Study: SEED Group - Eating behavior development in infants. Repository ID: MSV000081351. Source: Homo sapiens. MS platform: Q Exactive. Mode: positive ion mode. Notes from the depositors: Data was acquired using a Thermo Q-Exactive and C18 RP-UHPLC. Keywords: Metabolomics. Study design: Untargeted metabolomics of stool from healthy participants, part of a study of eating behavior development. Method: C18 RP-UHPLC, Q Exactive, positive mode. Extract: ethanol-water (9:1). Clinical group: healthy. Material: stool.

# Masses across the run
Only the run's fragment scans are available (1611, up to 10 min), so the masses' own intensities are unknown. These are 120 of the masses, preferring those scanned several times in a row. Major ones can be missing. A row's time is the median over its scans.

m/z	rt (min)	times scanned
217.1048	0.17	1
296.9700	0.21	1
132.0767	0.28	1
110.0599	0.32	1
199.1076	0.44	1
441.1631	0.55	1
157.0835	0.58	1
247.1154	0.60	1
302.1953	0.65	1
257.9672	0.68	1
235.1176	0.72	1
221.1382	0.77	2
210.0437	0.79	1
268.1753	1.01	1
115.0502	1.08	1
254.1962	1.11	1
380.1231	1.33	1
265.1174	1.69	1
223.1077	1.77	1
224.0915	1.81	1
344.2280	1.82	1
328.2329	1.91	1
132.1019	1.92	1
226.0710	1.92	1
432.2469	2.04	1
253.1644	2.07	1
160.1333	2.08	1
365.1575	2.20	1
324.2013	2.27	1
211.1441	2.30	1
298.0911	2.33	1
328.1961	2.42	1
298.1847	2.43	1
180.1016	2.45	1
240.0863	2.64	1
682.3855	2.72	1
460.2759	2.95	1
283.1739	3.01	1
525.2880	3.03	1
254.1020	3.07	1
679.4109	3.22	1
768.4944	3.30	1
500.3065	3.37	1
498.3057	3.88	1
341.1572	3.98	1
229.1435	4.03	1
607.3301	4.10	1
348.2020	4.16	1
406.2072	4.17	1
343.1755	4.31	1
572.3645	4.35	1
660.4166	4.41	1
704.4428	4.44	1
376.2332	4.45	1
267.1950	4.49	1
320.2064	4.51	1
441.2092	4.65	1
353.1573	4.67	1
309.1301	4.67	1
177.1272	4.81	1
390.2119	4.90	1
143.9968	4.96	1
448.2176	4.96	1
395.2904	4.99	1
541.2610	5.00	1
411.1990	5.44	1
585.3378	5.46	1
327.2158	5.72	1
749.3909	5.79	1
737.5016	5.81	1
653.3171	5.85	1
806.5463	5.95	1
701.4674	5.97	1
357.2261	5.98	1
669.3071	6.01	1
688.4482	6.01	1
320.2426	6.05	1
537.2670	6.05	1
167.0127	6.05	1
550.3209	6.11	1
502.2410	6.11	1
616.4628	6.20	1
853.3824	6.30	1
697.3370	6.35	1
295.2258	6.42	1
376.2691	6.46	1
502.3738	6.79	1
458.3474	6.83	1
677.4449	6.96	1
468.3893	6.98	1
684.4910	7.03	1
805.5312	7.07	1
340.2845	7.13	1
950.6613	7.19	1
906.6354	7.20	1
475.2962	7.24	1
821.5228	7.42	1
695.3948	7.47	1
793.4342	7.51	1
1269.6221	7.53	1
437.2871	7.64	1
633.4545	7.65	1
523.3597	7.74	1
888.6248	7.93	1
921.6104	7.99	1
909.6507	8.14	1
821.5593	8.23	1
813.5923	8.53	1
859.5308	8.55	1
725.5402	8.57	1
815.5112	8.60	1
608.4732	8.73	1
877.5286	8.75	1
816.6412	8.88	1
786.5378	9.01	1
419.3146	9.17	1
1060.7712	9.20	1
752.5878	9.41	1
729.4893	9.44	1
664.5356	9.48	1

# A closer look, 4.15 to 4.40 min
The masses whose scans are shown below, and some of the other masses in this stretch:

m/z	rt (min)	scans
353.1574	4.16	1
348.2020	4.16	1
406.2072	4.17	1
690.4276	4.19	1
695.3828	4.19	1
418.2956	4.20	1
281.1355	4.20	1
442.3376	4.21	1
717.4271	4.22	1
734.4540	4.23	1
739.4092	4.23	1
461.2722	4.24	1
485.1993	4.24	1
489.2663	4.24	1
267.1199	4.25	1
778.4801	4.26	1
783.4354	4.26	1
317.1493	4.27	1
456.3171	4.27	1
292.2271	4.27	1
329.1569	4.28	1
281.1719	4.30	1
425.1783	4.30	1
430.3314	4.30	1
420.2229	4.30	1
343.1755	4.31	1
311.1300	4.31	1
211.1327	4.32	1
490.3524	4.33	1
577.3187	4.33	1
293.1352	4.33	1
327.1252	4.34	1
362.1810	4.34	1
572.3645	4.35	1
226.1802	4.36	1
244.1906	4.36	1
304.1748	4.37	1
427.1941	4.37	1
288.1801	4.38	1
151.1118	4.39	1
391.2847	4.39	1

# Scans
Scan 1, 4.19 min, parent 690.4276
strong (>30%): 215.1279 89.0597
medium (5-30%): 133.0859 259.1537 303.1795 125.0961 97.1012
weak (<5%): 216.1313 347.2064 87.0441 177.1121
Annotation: Fragment formulas: 303.1795 C15H27O6+, 259.1537 C13H23O5+, 215.1279 C11H19O4+, 89.0597 C4H9O2+. Likely formula C31H60O15 ([M+NH4]+, ion C31H64NO15+).
Structure candidates for C31H60O15 [M+NH4]+, most likely first: O=C(O)CCCCCCCC(=O)OCCOCCOCCOCCOCCOCCOCCOCCOCCOCCOCCO (in silico) 0.20 | none of these 0.80

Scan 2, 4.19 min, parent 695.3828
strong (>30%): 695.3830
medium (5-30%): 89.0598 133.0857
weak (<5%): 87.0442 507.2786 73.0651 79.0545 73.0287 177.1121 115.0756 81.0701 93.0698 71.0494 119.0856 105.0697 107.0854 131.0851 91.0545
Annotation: Elutes with scan 1, and the two masses fit one molecule, C31H60O15, as [M+NH4]+ there and [M+Na]+ here. That would make the ion C31H60NaO15+.

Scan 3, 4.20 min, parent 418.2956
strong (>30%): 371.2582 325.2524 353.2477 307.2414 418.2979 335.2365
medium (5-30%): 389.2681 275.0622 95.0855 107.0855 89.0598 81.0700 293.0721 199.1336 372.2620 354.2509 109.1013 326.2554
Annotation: Best ion formula, uncertain: C25H40NO4+. A better scan would help confirm this.

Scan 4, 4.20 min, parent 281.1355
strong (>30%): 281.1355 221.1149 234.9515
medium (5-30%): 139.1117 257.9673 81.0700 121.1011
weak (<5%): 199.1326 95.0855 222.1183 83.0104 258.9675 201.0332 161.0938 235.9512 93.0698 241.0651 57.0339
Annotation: Likely metal adduct ion.

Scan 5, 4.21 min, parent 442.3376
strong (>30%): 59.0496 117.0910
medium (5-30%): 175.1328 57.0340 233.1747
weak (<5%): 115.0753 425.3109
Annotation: Fragments: 175.1328 C9H19O3+, 117.0910 C6H13O2+, 59.0496 C3H7O+. Likely PPG (7), CC(O)COC(C)COC(C)COC(C)COC(C)COC(C)COC(C)CO (C21H44O8, [M+NH4]+). Class: Organooxygen compounds.
Structure candidates for C21H44O8 [M+NH4]+, most likely first: PPG (7), CC(O)COC(C)COC(C)COC(C)COC(C)COC(C)COC(C)CO 0.86 | CC(O)COCC(C)OCC(C)OCC(C)OCC(C)OCC(C)OCC(C)O 0.03 | none of these 0.11

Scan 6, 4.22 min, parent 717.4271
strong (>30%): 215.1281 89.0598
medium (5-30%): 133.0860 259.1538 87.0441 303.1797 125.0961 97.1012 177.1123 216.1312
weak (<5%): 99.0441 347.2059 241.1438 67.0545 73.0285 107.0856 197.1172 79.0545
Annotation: Assigned product ions: 259.1538 C13H23O5+, 215.1281 C11H19O4+, 89.0598 C4H9O2+. Composition C33H65O16+; not identified further.

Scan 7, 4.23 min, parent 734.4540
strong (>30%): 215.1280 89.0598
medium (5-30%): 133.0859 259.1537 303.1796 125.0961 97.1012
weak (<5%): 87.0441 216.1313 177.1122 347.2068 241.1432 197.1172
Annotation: Fragment formulas: 259.1537 C13H23O5+, 215.1280 C11H19O4+, 89.0598 C4H9O2+. Likely formula C33H64O16 ([M+NH4]+, ion C33H68NO16+).

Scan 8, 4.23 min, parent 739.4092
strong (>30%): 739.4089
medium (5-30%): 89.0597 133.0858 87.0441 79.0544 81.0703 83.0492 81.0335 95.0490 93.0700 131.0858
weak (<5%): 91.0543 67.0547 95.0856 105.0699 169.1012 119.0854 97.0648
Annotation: Appears at about the same time as scan 7, and the two masses fit one molecule, C33H64O16, as [M+NH4]+ there and [M+Na]+ here. So this ion is probably C33H64NaO16+.

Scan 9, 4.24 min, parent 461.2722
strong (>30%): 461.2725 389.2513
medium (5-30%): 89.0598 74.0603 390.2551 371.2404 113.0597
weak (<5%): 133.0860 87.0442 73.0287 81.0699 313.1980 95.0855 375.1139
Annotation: Likely formula C21H42O9 ([M+Na]+, ion C21H42NaO9+). A better scan would help confirm this.
Structure candidates for C21H42O9 [M+Na]+, most likely first: CCCCCCOCCOCCOCCOCCOCCOCCOCCC(=O)O 0.31 | CC(O)COC(C)COC(C)COC(C)COC(C)COC(C)COCCC(=O)O 0.14 | none of these 0.55

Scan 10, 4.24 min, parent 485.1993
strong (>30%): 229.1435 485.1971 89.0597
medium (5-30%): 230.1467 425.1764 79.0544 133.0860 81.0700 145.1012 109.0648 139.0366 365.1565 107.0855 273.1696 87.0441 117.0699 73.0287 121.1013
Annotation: By mass alone: 145.1012 C11H13+, 109.0648 C7H9O+, 89.0597 C4H9O2+, 81.0700 C6H9+, 79.0544 C6H7+. Candidate ion formulas, none certain: C21H34NaO11+, score 0.25.

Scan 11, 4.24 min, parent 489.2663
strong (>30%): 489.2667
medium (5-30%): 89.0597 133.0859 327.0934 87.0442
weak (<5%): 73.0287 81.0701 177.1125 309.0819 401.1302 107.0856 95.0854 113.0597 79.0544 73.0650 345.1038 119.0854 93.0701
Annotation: Best ion formula, uncertain: C22H42NaO10+. Another ion of the same compound would help confirm this.

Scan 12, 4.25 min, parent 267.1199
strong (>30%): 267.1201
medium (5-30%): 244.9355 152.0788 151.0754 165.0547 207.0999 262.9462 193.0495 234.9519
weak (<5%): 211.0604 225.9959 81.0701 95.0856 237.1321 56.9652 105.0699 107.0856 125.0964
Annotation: Neutral losses: C2H4O2 to 207.0999. Assigned ions: 207.0999 C10H16NaO3+, 165.0547 C9H9O3+, 151.0754 C9H11O2+, 105.0699 C8H9+, 95.0856 C7H11+, 81.0701 C6H9+. Likely formula C12H20O5 ([M+Na]+, ion C12H20NaO5+).

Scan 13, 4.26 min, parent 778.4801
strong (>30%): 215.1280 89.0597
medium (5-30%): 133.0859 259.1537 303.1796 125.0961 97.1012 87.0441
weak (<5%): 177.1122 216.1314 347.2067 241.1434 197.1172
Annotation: Fragment formulas: 259.1537 C13H23O5+, 215.1280 C11H19O4+, 89.0597 C4H9O2+. Likely formula C35H68O17 ([M+NH4]+, ion C35H72NO17+).
Structure candidates for C35H68O17 [M+NH4]+, most likely first: O=C(O)CCCCCCCC(=O)OCCOCCOCCOCCOCCOCCOCCOCCOCCOCCOCCOCCOCCO (in silico) 0.22 | none of these 0.78

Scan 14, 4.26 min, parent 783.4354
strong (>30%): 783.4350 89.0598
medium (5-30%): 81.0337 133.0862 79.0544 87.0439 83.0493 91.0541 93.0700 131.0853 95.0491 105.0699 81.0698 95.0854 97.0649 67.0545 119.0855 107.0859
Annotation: Elutes with scan 13, and together they fit one molecule, C35H68O17, as [M+NH4]+ there and [M+Na]+ here. So this ion is probably C35H68NaO17+.

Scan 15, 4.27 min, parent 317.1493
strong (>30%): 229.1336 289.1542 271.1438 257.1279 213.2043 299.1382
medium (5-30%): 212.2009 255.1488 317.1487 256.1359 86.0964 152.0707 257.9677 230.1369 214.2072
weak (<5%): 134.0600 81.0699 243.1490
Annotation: Peaks explained: 299.1382 C17H19N2O3+, 289.1542 C16H21N2O3+, 271.1438 C16H19N2O2+, 257.1279 C15H17N2O2+, 255.1488 C16H19N2O+, 229.1336 C14H17N2O+. Likely formula C17H20N2O4 ([M+H]+, ion C17H21N2O4+). Class: Tetrapyrroles and derivatives.
Structure candidates for C17H20N2O4 [M+H]+, most likely first: CCC1=C(C)C(=O)NC1=Cc1[nH]c(C=O)c(CCC(=O)O)c1C (in silico) 0.11 | CCC1=C(C)C(=Cc2[nH]c(C=O)c(CCC(=O)O)c2C)NC1=O (in silico) 0.05 | none of these 0.84

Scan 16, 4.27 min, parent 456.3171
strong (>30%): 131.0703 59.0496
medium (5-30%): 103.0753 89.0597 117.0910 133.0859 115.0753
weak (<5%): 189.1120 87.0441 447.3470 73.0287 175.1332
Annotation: Elutes with scan 9, and together they fit one molecule, C21H42O9, as [M+Na]+ there and [M+NH4]+ here. The ion is then C21H46NO9+.
Structure candidates for C21H42O9 [M+NH4]+, most likely first: CC(O)COC(C)COC(C)COC(C)COC(C)COC(C)COC(C)C(=O)O (in silico) 0.15 | CC(O)COC(C)COC(C)COC(C)COC(C)COC(C)COCCC(=O)O 0.05 | none of these 0.80

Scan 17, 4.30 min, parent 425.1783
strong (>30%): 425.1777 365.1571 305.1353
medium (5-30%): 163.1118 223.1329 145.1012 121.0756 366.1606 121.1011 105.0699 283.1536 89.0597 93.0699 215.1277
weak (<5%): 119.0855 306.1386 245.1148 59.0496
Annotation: Fragment formulas: 365.1571 C17H26NaO7+, 305.1353 C15H22NaO5+, 223.1329 C13H19O3+, 163.1118 C11H15O+, 145.1012 C11H13+, 121.1011 C9H13+. Likely formula C19H30O9 ([M+Na]+, ion C19H30NaO9+).
Structure candidates for C19H30O9 [M+Na]+, most likely first: CCC(OC(C)=O)C(C)C1OC(OC(C)=O)(C(=O)OC)CC(OC(C)=O)C1C 0.07 | CC(=O)OCC(OC(C)=O)C(OC(C)=O)C1OC(C)(C)CC(OC(C)=O)C1C 0.05 | CCC(OC(C)=O)C(OC(C)=O)C1OC(C)(C(=O)OC)CC(OC(C)=O)C1C 0.04 | CCC(OC(C)=O)C(OC(C)=O)C1OC(OC(C)=O)(C(=O)OC)CC(C)C1C 0.04 | none of these 0.80

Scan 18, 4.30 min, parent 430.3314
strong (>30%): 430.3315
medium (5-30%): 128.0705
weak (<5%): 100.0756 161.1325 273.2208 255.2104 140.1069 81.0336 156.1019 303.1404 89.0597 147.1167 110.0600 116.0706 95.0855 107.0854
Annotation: Assigned product ions: 273.2208 C19H29O+, 255.2104 C19H27+, 161.1325 C12H17+, 140.1069 C8H14NO+, 128.0705 C6H10NO2+, 100.0756 C5H10NO+. Likely formula C27H43NO3 ([M+H]+, ion C27H44NO3+).

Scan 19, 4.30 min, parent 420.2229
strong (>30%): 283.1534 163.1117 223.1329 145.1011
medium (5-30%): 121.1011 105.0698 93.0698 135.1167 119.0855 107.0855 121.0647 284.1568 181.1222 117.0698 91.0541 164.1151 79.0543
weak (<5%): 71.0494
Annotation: Comes out with scan 17, and together they fit one molecule, C19H30O9, as [M+Na]+ there and [M+NH4]+ here. The ion is then C19H34NO9+.
Structure candidates for C19H30O9 [M+NH4]+, most likely first: CC(=O)OCC(OC(C)=O)C(OC(C)=O)C1OC(C)(C)CC(OC(C)=O)C1C 0.07 | CCC(OC(C)=O)C(C)C1OC(OC(C)=O)(C(=O)OC)CC(OC(C)=O)C1C 0.03 | none of these 0.90

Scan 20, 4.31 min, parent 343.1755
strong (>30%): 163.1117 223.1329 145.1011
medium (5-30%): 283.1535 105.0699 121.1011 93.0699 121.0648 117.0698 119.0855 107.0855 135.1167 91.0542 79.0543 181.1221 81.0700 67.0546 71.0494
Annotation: Fragment formulas: 223.1329 C13H19O3+, 163.1117 C11H15O+, 145.1011 C11H13+. Likely formula C17H26O7 ([M+H]+, ion C17H27O7+).

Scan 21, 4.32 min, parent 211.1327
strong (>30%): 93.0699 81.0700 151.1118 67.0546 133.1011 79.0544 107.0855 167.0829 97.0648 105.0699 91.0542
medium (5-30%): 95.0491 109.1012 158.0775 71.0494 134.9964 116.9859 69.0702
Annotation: Fragments: 93.0699 C7H9+, 81.0700 C6H9+. Composition C12H19O3+; not identified further.

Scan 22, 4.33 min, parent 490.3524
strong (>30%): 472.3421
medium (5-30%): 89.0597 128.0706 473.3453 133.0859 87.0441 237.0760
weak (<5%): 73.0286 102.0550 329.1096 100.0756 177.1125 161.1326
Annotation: Fragment formulas: 472.3421 C29H46NO4+, 237.0760 C12H13O5+, 128.0706 C6H10NO2+, 102.0550 C4H8NO2+, 87.0441 C4H7O2+, 73.0286 C3H5O2+. Composition C29H48NO5+; not identified further.

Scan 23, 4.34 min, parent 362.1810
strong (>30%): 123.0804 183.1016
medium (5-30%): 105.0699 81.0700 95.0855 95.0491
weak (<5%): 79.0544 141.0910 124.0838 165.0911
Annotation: Assigned ions: 183.1016 C10H15O3+, 123.0804 C8H11O+. Likely formula C16H24O8 ([M+NH4]+, ion C16H28NO8+). Class: Carboxylic acids and derivatives.

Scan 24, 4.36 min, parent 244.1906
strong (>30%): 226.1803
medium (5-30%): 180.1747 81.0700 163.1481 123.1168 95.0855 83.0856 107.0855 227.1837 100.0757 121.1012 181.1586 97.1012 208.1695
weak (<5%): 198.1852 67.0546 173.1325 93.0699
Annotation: Assigned product ions: 226.1803 C13H24NO2+, 180.1747 C12H22N+, 163.1481 C12H19+, 81.0700 C6H9+. Likely formula C13H25NO3 ([M+H]+, ion C13H26NO3+). Class: Fatty Acyls.
Structure candidates for C13H25NO3 [M+H]+, most likely first: 13-amino-13-oxotridecanoic acid, NC(=O)CCCCCCCCCCCC(=O)O (in silico) 0.21 | none of these 0.79

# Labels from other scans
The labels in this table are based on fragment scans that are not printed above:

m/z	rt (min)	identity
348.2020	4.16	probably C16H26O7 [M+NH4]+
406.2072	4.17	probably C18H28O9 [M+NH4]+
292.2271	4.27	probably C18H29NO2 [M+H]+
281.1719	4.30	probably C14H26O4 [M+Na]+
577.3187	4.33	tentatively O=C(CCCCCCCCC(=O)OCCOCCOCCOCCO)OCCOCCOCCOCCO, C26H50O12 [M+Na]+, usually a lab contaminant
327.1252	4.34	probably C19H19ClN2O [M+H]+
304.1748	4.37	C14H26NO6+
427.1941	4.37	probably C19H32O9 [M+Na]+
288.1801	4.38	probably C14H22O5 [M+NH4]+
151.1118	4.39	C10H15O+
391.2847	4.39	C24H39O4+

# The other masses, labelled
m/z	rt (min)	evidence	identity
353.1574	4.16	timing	probably [M+Na]+ of the molecule that gives 348.2020 (C16H26O7)
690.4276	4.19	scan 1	probably C31H60O15 [M+NH4]+, in a PEG-type series, so probably a contaminant
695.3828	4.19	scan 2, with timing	probably [M+Na]+ of the molecule that gives 690.4276 (C31H60O15), in a PEG-type series, so probably a contaminant
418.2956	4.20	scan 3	tentatively C25H40NO4+
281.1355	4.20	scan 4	probably a metal adduct ion
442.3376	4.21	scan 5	likely PPG (7), C21H44O8 [M+NH4]+, usually a lab contaminant
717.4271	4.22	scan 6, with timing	probably [M+H]+ of the molecule that gives 734.4540 (C33H64O16), in a PEG-type series, so probably a contaminant
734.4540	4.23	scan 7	probably C33H64O16 [M+NH4]+, in a PEG-type series, so probably a contaminant
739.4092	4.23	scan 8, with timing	probably [M+Na]+ of the molecule that gives 734.4540 (C33H64O16), in a PEG-type series, so probably a contaminant
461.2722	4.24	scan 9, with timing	probably [M+Na]+ of the molecule that gives 456.3171 (C21H42O9)
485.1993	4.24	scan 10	unknown
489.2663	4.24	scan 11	tentatively C22H42NaO10+
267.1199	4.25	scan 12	probably C12H20O5 [M+Na]+
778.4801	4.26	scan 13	probably C35H68O17 [M+NH4]+, in a PEG-type series, so probably a contaminant
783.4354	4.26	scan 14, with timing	probably [M+Na]+ of the molecule that gives 778.4801 (C35H68O17), in a PEG-type series, so probably a contaminant
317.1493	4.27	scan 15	probably C17H20N2O4 [M+H]+
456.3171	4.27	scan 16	probably C21H42O9 [M+NH4]+
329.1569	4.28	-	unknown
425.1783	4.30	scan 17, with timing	probably [M+Na]+ of the molecule that gives 420.2229 (C19H30O9)
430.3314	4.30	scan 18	probably C27H43NO3 [M+H]+
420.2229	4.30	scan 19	probably C19H30O9 [M+NH4]+
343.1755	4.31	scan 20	probably C17H26O7 [M+H]+
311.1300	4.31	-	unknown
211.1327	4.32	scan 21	C12H19O3+
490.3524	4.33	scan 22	C29H48NO5+
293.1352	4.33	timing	probably [M+Na]+ of the molecule that gives 288.1801 (C14H22O5)
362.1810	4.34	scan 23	probably C16H24O8 [M+NH4]+
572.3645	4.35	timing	probably [M+NH4]+ of the molecule that gives 577.3187 (tentatively O=C(CCCCCCCCC(=O)OCCOCCOCCOCCO)OCCOCCOCCOCCO), usually a lab contaminant
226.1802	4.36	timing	probably [M+H-H2O]+ of the molecule that gives 244.1906 (C13H25NO3)
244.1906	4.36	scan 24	probably C13H25NO3 [M+H]+

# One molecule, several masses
- At 4.16 min, 2 masses probably come from one molecule, C16H26O7: 348.2020 [M+NH4]+ and 353.1574 [M+Na]+.
- At 4.19 min, 2 masses probably come from one molecule, C31H60O15, in a PEG-type series, so probably a contaminant: 690.4276 [M+NH4]+ and 695.3828 [M+Na]+.
- At 4.23 min, 3 masses probably come from one molecule, C33H64O16, in a PEG-type series, so probably a contaminant: 734.4540 [M+NH4]+, 717.4271 [M+H]+ and 739.4092 [M+Na]+.
- At 4.26 min, 2 masses probably come from one molecule, C35H68O17, in a PEG-type series, so probably a contaminant: 778.4801 [M+NH4]+ and 783.4354 [M+Na]+.
- At 4.27 min, 2 masses probably come from one molecule, C21H42O9: 456.3171 [M+NH4]+ and 461.2722 [M+Na]+.
- At 4.30 min, 2 masses probably come from one molecule, C19H30O9: 420.2229 [M+NH4]+ and 425.1783 [M+Na]+.
- At 4.33 min, 2 masses probably come from one molecule, tentatively O=C(CCCCCCCCC(=O)OCCOCCOCCOCCO)OCCOCCOCCOCCO (C26H50O12), usually a lab contaminant: 577.3187 [M+Na]+ and 572.3645 [M+NH4]+.
- At 4.36 min, 2 masses probably come from one molecule, C13H25NO3: 244.1906 [M+H]+ and 226.1802 [M+H-H2O]+.
- At 4.38 min, 2 masses probably come from one molecule, C14H22O5: 288.1801 [M+NH4]+ and 293.1352 [M+Na]+.